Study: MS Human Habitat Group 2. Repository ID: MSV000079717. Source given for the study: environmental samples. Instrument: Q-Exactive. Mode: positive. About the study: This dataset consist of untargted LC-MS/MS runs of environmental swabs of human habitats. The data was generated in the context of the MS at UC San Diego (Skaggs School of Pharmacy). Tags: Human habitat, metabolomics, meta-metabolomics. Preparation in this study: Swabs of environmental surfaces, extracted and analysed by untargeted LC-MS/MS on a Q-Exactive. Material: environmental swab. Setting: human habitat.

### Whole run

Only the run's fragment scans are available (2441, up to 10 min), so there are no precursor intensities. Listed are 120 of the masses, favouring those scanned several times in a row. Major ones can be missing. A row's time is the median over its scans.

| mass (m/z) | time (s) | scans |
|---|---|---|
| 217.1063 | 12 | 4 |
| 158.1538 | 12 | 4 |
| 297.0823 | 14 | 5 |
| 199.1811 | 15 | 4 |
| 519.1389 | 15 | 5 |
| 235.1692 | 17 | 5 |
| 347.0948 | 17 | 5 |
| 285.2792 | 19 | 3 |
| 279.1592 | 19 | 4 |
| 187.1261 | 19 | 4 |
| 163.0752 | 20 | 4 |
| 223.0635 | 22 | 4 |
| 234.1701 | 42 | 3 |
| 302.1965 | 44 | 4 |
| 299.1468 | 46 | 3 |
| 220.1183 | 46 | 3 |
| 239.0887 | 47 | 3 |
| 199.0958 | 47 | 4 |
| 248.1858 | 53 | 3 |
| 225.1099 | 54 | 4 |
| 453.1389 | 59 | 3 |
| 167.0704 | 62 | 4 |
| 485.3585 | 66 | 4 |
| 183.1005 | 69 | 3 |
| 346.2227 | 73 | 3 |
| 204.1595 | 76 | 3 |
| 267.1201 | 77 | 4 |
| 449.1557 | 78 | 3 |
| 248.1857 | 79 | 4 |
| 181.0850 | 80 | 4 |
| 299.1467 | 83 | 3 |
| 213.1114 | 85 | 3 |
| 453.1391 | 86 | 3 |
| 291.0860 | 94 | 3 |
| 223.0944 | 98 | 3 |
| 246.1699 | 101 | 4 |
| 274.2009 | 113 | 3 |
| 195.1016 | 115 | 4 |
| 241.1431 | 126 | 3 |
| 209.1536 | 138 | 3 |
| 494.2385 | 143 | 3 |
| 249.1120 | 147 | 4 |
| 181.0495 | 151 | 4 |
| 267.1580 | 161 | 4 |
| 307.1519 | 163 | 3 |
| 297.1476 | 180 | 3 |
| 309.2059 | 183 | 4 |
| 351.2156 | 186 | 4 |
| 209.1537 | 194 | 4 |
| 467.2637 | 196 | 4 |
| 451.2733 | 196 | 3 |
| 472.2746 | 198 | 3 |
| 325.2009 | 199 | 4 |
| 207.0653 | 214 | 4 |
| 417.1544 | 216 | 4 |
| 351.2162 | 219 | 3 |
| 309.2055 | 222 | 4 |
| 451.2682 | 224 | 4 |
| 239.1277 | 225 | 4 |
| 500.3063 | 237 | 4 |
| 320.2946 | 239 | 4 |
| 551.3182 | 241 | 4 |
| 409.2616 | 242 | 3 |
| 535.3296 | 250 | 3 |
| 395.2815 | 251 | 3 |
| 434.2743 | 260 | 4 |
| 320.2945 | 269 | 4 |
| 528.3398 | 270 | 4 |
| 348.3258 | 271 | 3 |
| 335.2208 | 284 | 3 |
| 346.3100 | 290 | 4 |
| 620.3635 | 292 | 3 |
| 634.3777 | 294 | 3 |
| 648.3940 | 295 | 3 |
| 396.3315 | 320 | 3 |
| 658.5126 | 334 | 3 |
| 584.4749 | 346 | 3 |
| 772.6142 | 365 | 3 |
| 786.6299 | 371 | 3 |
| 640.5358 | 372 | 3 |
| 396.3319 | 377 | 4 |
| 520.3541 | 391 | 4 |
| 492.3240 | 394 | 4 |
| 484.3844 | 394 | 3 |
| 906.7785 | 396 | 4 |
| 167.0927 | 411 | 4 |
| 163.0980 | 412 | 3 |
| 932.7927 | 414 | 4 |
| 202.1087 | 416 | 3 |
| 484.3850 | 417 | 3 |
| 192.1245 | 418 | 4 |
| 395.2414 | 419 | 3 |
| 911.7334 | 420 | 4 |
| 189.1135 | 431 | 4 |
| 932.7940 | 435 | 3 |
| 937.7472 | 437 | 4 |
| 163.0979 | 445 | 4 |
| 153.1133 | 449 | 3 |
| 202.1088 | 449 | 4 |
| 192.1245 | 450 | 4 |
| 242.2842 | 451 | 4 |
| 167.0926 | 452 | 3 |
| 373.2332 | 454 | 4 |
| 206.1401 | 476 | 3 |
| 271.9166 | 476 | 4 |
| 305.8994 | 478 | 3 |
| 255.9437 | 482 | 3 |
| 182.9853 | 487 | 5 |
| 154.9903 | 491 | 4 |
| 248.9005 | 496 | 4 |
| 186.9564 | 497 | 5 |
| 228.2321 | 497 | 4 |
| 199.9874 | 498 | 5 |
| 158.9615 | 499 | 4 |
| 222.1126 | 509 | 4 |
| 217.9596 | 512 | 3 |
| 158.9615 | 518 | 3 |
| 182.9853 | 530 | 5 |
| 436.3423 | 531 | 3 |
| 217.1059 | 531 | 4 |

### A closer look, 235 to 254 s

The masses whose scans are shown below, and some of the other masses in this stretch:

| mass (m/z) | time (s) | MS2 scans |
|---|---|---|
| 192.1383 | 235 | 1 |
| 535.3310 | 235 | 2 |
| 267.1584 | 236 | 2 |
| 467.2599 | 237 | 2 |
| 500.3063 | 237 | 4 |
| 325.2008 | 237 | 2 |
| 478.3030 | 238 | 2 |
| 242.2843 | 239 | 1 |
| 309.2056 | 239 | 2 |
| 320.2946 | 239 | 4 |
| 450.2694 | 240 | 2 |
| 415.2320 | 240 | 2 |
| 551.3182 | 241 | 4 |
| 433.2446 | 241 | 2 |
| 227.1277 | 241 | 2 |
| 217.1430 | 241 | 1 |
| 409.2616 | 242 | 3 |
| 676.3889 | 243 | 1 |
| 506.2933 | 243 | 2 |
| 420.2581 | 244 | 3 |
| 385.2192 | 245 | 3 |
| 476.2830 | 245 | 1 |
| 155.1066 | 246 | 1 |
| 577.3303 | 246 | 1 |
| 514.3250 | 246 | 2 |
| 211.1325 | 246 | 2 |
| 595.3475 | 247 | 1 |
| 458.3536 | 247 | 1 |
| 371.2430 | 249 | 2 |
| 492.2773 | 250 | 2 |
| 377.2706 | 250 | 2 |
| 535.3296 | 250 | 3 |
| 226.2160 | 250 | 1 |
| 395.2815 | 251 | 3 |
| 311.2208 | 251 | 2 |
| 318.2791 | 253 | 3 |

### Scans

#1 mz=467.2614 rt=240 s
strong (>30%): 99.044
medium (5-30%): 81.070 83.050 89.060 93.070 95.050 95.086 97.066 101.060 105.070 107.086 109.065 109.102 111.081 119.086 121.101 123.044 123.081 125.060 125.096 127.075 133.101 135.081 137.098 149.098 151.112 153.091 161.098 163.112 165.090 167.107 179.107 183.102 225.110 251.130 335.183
By mass alone: 151.112 C10H15O+, 135.081 C9H11O+, 133.101 C10H13+, 127.075 C7H11O2+, 125.096 C8H13O+, 125.060 C7H9O2+, 121.101 C9H13+, 119.086 C9H11+, 111.081 C7H11O+, 109.102 C8H13+, 109.065 C7H9O+, 107.086 C8H11+, 105.070 C8H9+, 101.060 C5H9O2+, 99.044 C5H7O2+, 95.086 C7H11+, 95.050 C6H7O+, 93.070 C7H9+, 89.060 C4H9O2+, 83.050 C5H7O+, 81.070 C6H9+. Formula: undetermined. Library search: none.

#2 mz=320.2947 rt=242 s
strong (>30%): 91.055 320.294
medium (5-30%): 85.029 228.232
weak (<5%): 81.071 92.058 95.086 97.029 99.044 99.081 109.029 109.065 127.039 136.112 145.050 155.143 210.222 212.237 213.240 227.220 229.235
Likely formula C21H38NO ([M]+, ion C21H38NO+). (p = 0.82). Likely class: Benzene and substituted derivatives.
Ranked candidates for C21H38NO [M]+:
  benzyl-(2-hydroxydodecyl)-dimethylazanium, CCCCCCCCCCC(O)C[N+](C)(C)Cc1ccccc1: 9%
  benzyl-(12-hydroxydodecyl)-dimethylazanium, C[N+](C)(CCCCCCCCCCCCO)Cc1ccccc1: 5%
  other: 86%
Peak assignments:
  320.294 = C21H38NO+ precursor
  228.232 = C14H30NO+ (C7H8 lost)
  212.237 = C14H30N+
  155.143 = C10H19O+
  91.055 = C7H7+

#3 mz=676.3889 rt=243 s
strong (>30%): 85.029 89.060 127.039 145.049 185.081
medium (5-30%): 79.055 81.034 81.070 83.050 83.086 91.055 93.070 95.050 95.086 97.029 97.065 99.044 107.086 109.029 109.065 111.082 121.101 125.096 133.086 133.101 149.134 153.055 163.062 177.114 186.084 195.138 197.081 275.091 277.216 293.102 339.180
By mass alone: 133.101 C10H13+, 133.086 C6H13O3+, 127.039 C6H7O3+, 125.096 C8H13O+, 121.101 C9H13+, 109.065 C7H9O+, 109.029 C6H5O2+, 107.086 C8H11+, 99.044 C5H7O2+, 97.065 C6H9O+, 97.029 C5H5O2+, 95.086 C7H11+, 95.050 C6H7O+, 93.070 C7H9+, 91.055 C7H7+, 89.060 C4H9O2+, 85.029 C4H5O2+, 83.086 C6H11+, 83.050 C5H7O+, 81.070 C6H9+, 81.034 C5H5O+, 79.055 C6H7+. Often a marker: 133.086 (polyethylene glycol unit), 89.060 (polyethylene glycol unit); isomers are possible. Formula: undetermined. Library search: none.

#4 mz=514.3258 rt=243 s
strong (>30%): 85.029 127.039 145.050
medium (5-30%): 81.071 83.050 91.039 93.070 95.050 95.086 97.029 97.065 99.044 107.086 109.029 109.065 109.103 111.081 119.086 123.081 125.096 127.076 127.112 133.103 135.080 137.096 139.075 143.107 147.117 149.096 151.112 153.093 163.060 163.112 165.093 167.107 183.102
By mass alone: 151.112 C10H15O+, 149.096 C10H13O+, 147.117 C11H15+, 143.107 C8H15O2+, 137.096 C9H13O+, 135.080 C9H11O+, 127.112 C8H15O+, 127.076 C7H11O2+, 127.039 C6H7O3+, 125.096 C8H13O+, 119.086 C9H11+, 111.081 C7H11O+, 109.065 C7H9O+, 109.029 C6H5O2+, 107.086 C8H11+, 99.044 C5H7O2+, 97.065 C6H9O+, 97.029 C5H5O2+, 95.086 C7H11+, 95.050 C6H7O+, 93.070 C7H9+, 91.039 C3H7O3+, 85.029 C4H5O2+, 83.050 C5H7O+. Formula: undetermined. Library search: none.

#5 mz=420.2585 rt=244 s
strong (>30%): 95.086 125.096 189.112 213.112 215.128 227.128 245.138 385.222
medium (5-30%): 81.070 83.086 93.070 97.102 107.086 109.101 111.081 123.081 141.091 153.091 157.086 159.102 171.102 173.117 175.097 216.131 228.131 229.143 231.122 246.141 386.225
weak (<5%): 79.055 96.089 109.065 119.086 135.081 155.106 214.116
Tentative composition C20H38NO8+.
Peak assignments:
  385.222 = C20H33O7+ (H2O + NH3 lost)
  245.138 = C12H21O5+
  231.122 = C11H19O5+
  229.143 = C12H21O4+
  227.128 = C12H19O4+
  215.128 = C11H19O4+
  213.112 = C11H17O4+
  189.112 = C9H17O4+
  175.097 = C8H15O4+
  173.117 = C9H17O3+
  171.102 = C9H15O3+
  159.102 = C8H15O3+
  157.086 = C8H13O3+
  155.106 = C9H15O2+
  153.091 = C9H13O2+
  141.091 = C8H13O2+
  135.081 = C9H11O+
  125.096 = C8H13O+
  119.086 = C9H11+
  111.081 = C7H11O+
  109.101 = C8H13+
  109.065 = C7H9O+
  107.086 = C8H11+
  97.102 = C7H13+
  95.086 = C7H11+
  93.070 = C7H9+
  83.086 = C6H11+
  81.070 = C6H9+
  79.055 = C6H7+

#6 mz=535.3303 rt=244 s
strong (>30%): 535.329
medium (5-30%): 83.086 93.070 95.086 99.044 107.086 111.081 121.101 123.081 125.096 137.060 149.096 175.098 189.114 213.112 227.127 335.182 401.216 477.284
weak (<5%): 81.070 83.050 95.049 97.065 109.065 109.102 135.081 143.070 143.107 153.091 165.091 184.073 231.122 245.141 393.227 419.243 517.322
Mass differences fit H2O to 517.322. By mass alone: 149.096 C10H13O+, 143.107 C8H15O2+, 135.081 C9H11O+, 125.096 C8H13O+, 121.101 C9H13+, 111.081 C7H11O+, 109.102 C8H13+, 109.065 C7H9O+, 107.086 C8H11+, 99.044 C5H7O2+, 97.065 C6H9O+, 95.086 C7H11+, 95.049 C6H7O+, 93.070 C7H9+, 83.086 C6H11+, 83.050 C5H7O+, 81.070 C6H9+. Formula: undetermined. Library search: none.

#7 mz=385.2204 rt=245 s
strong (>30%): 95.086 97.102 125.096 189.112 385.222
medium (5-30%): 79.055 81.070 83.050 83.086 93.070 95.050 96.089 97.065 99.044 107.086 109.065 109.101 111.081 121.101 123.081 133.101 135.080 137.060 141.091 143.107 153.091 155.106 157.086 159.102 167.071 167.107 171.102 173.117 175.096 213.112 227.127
Tentative composition C20H33O7+. This ion alone may not settle the call. (p = 0.85).
Peak assignments:
  385.222 = C20H33O7+ precursor
  227.127 = C12H19O4+
  213.112 = C11H17O4+
  189.112 = C9H17O4+
  175.096 = C8H15O4+
  173.117 = C9H17O3+
  171.102 = C9H15O3+
  167.107 = C10H15O2+
  167.071 = C9H11O3+
  159.102 = C8H15O3+
  157.086 = C8H13O3+
  155.106 = C9H15O2+
  153.091 = C9H13O2+
  143.107 = C8H15O2+
  141.091 = C8H13O2+
  137.060 = C8H9O2+
  135.080 = C9H11O+
  133.101 = C10H13+
  125.096 = C8H13O+
  121.101 = C9H13+
  111.081 = C7H11O+
  109.101 = C8H13+
  109.065 = C7H9O+
  107.086 = C8H11+
  99.044 = C5H7O2+
  97.102 = C7H13+
  97.065 = C6H9O+
  95.086 = C7H11+
  95.050 = C6H7O+
  93.070 = C7H9+
  83.086 = C6H11+
  83.050 = C5H7O+
  81.070 = C6H9+
  79.055 = C6H7+

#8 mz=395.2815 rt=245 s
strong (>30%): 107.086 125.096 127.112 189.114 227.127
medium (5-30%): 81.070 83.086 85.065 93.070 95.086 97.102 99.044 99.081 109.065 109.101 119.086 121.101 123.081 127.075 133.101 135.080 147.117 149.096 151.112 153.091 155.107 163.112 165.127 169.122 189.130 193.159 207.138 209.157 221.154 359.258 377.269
By mass alone: 147.117 C11H15+, 135.080 C9H11O+, 133.101 C10H13+, 127.112 C8H15O+, 127.075 C7H11O2+, 125.096 C8H13O+, 121.101 C9H13+, 119.086 C9H11+, 109.101 C8H13+, 109.065 C7H9O+, 107.086 C8H11+, 99.081 C6H11O+, 99.044 C5H7O2+, 97.102 C7H13+, 95.086 C7H11+, 93.070 C7H9+, 85.065 C5H9O+, 83.086 C6H11+, 81.070 C6H9+. Formula: undetermined. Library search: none.

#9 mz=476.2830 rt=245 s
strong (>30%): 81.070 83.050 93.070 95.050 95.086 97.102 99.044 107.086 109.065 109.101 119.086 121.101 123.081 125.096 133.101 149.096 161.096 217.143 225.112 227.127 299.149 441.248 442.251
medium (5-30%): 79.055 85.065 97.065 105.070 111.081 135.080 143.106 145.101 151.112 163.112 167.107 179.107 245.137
Likely formula C23H38O9 ([M+NH4]+, ion C23H42NO9+). (p = 0.81).
Peak assignments:
  441.248 = C23H37O8+ (H2O + NH3 lost)
  299.149 = C15H23O6+
  225.112 = C12H17O4+
  217.143 = C11H21O4+
  179.107 = C11H15O2+
  167.107 = C10H15O2+
  163.112 = C11H15O+
  161.096 = C11H13O+
  151.112 = C10H15O+
  149.096 = C10H13O+
  145.101 = C11H13+
  143.106 = C8H15O2+
  135.080 = C9H11O+
  133.101 = C10H13+
  125.096 = C8H13O+
  121.101 = C9H13+
  119.086 = C9H11+
  111.081 = C7H11O+
  109.101 = C8H13+
  109.065 = C7H9O+
  107.086 = C8H11+
  105.070 = C8H9+
  99.044 = C5H7O2+
  97.102 = C7H13+
  97.065 = C6H9O+
  95.086 = C7H11+
  95.050 = C6H7O+
  93.070 = C7H9+
  85.065 = C5H9O+
  83.050 = C5H7O+
  81.070 = C6H9+
  79.055 = C6H7+

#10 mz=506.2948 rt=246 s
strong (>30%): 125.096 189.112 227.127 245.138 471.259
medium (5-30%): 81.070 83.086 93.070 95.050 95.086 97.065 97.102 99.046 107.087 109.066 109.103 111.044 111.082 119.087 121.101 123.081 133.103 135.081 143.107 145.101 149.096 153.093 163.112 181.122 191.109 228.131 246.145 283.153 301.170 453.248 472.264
Tentative composition C24H44NO10+. (p = 0.88).
Peak assignments:
  471.259 = C24H39O9+ (H2O + NH3 lost)
  453.248 = C24H37O8+ (2 H2O + NH3 lost)
  283.153 = C15H23O5+
  245.138 = C12H21O5+
  227.127 = C12H19O4+
  189.112 = C9H17O4+
  181.122 = C11H17O2+
  163.112 = C11H15O+
  149.096 = C10H13O+
  145.101 = C11H13+
  143.107 = C8H15O2+
  135.081 = C9H11O+
  125.096 = C8H13O+
  121.101 = C9H13+
  111.044 = C6H7O2+
  97.102 = C7H13+
  97.065 = C6H9O+
  95.086 = C7H11+
  95.050 = C6H7O+
  93.070 = C7H9+
  83.086 = C6H11+
  81.070 = C6H9+

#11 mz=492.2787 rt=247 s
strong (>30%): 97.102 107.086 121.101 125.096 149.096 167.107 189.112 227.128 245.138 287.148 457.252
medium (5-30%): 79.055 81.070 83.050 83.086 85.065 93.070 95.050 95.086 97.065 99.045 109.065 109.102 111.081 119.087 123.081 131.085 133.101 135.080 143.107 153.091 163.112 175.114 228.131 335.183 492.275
By mass alone: 149.096 C10H13O+, 143.107 C8H15O2+, 135.080 C9H11O+, 133.101 C10H13+, 131.085 C10H11+, 125.096 C8H13O+, 121.101 C9H13+, 111.081 C7H11O+, 109.102 C8H13+, 109.065 C7H9O+, 107.086 C8H11+, 99.045 C5H7O2+, 97.102 C7H13+, 97.065 C6H9O+, 95.086 C7H11+, 95.050 C6H7O+, 93.070 C7H9+, 85.065 C5H9O+, 83.086 C6H11+, 83.050 C5H7O+, 81.070 C6H9+, 79.055 C6H7+. Ranked ion formulas (unconfirmed): C23H42NO10+ 0.23. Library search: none.

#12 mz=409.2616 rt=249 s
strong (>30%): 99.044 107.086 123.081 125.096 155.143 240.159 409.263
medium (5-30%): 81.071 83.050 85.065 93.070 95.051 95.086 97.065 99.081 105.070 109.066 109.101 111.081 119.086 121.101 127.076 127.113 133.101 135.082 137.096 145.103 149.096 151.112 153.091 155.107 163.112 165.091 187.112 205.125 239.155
By mass alone: 155.107 C9H15O2+, 151.112 C10H15O+, 137.096 C9H13O+, 133.101 C10H13+, 127.076 C7H11O2+, 125.096 C8H13O+, 121.101 C9H13+, 119.086 C9H11+, 111.081 C7H11O+, 109.101 C8H13+, 107.086 C8H11+, 105.070 C8H9+, 99.081 C6H11O+, 99.044 C5H7O2+, 97.065 C6H9O+, 95.086 C7H11+, 93.070 C7H9+, 85.065 C5H9O+, 83.050 C5H7O+, 81.071 C6H9+. Formula: undetermined. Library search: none.

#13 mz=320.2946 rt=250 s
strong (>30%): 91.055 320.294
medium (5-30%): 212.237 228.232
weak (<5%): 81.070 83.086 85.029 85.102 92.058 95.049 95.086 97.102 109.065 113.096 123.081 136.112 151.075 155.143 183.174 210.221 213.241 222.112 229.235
Likely formula C21H38NO ([M]+, ion C21H38NO+). (p = 0.89). Likely class: Benzene and substituted derivatives.
Ranked candidates for C21H38NO [M]+:
  benzyl-(12-hydroxydodecyl)-dimethylazanium, C[N+](C)(CCCCCCCCCCCCO)Cc1ccccc1: 48%
  benzyl-(2-hydroxydodecyl)-dimethylazanium, CCCCCCCCCCC(O)C[N+](C)(C)Cc1ccccc1: 12%
  benzyl-(11-hydroxydodecyl)-dimethylazanium, CC(O)CCCCCCCCCC[N+](C)(C)Cc1ccccc1: 10%
  other: 30%
Peak assignments:
  320.294 = C21H38NO+ precursor
  228.232 = C14H30NO+ (C7H8 lost)
  212.237 = C14H30N+
  113.096 = C7H13O+
  91.055 = C7H7+

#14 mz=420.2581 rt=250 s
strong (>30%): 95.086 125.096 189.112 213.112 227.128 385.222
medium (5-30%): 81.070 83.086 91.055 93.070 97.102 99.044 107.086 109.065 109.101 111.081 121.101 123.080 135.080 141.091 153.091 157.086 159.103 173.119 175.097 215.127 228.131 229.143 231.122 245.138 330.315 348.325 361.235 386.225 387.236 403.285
Tentative composition C20H38NO8+.
Peak assignments:
  385.222 = C20H33O7+ (H2O + NH3 lost)
  245.138 = C12H21O5+
  231.122 = C11H19O5+
  229.143 = C12H21O4+
  227.128 = C12H19O4+
  215.127 = C11H19O4+
  213.112 = C11H17O4+
  189.112 = C9H17O4+
  175.097 = C8H15O4+
  157.086 = C8H13O3+
  153.091 = C9H13O2+
  141.091 = C8H13O2+
  135.080 = C9H11O+
  125.096 = C8H13O+
  121.101 = C9H13+
  111.081 = C7H11O+
  109.101 = C8H13+
  109.065 = C7H9O+
  107.086 = C8H11+
  99.044 = C5H7O2+
  97.102 = C7H13+
  95.086 = C7H11+
  93.070 = C7H9+
  91.055 = C7H7+
  83.086 = C6H11+
  81.070 = C6H9+

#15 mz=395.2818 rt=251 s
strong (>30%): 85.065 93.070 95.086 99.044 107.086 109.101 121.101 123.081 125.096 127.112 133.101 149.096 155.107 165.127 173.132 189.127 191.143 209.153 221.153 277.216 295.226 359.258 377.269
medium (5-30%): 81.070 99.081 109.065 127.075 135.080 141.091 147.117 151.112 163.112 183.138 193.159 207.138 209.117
By mass alone: 173.132 C13H17+, 147.117 C11H15+, 133.101 C10H13+, 127.112 C8H15O+, 127.075 C7H11O2+, 125.096 C8H13O+, 121.101 C9H13+, 109.101 C8H13+, 109.065 C7H9O+, 107.086 C8H11+, 99.081 C6H11O+, 99.044 C5H7O2+, 95.086 C7H11+, 93.070 C7H9+, 85.065 C5H9O+, 81.070 C6H9+. Ranked ion formulas (unconfirmed): C20H43O5S+ 0.13; C22H40N2O2P+ 0.11. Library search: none.

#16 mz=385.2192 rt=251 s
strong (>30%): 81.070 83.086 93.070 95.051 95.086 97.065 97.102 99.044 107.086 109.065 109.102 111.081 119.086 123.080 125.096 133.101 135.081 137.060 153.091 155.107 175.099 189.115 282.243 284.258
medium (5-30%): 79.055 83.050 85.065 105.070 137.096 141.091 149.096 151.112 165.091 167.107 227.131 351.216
By mass alone: 151.112 C10H15O+, 149.096 C10H13O+, 137.096 C9H13O+, 135.081 C9H11O+, 133.101 C10H13+, 125.096 C8H13O+, 119.086 C9H11+, 111.081 C7H11O+, 109.102 C8H13+, 109.065 C7H9O+, 107.086 C8H11+, 105.070 C8H9+, 99.044 C5H7O2+, 97.102 C7H13+, 97.065 C6H9O+, 95.086 C7H11+, 93.070 C7H9+, 85.065 C5H9O+, 83.086 C6H11+, 83.050 C5H7O+, 81.070 C6H9+, 79.055 C6H7+. Formula: undetermined. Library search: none.

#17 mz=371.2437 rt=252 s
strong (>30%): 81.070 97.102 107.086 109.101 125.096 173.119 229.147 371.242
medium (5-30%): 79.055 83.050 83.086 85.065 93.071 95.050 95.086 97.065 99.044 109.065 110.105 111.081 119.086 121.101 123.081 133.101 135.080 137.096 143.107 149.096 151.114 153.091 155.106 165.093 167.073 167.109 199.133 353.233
Mass differences fit H2O to 353.233. Ranked ion formulas (unconfirmed): C20H35O6+ 0.68; C21H31N4O2+ 0.32. If right, neutral C20H34O6, [M+H]+. Assuming C20H35O6+: assigned ions: 353.233 C20H33O5+, 199.133 C11H19O3+, 155.106 C9H15O2+, 153.091 C9H13O2+, 149.096 C10H13O+, 143.107 C8H15O2+, 137.096 C9H13O+, 135.080 C9H11O+, 133.101 C10H13+, 125.096 C8H13O+, 121.101 C9H13+, 119.086 C9H11+, 111.081 C7H11O+, 109.101 C8H13+, 109.065 C7H9O+, 107.086 C8H11+, 99.044 C5H7O2+, 97.102 C7H13+, 97.065 C6H9O+, 95.086 C7H11+, 95.050 C6H7O+, 85.065 C5H9O+, 83.086 C6H11+, 83.050 C5H7O+, 81.070 C6H9+, 79.055 C6H7+. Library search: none. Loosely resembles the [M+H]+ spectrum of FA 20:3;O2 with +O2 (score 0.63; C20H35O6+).

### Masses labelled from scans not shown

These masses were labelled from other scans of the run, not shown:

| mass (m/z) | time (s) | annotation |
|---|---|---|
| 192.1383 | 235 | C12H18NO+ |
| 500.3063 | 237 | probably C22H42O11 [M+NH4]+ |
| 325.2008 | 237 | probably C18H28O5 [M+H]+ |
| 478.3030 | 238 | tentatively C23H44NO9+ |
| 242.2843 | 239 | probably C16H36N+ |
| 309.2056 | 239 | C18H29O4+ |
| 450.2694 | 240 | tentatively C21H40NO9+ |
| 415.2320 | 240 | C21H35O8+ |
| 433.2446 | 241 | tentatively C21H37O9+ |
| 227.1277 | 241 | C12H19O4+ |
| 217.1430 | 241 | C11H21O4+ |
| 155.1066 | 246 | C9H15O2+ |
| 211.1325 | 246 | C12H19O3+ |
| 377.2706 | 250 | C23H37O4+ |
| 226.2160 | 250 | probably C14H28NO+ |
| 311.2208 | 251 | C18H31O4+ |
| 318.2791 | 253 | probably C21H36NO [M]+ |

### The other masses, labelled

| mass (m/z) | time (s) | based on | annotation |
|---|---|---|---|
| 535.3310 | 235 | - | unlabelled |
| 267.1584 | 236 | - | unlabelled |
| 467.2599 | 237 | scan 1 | unlabelled |
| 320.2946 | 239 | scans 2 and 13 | probably C21H38NO [M]+ |
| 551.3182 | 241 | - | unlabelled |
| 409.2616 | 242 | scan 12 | unlabelled |
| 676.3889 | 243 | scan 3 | unlabelled |
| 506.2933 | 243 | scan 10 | tentatively C24H44NO10+ |
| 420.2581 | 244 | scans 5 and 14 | tentatively C20H38NO8+ |
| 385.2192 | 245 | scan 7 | tentatively C20H33O7+ |
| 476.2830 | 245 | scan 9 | probably C23H38O9 [M+NH4]+ |
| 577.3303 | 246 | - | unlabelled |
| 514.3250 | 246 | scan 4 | unlabelled |
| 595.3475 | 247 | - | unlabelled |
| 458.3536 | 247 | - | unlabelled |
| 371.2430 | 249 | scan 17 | unlabelled |
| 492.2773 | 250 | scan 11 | unlabelled |
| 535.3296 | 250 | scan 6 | unlabelled |
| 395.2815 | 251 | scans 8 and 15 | unlabelled |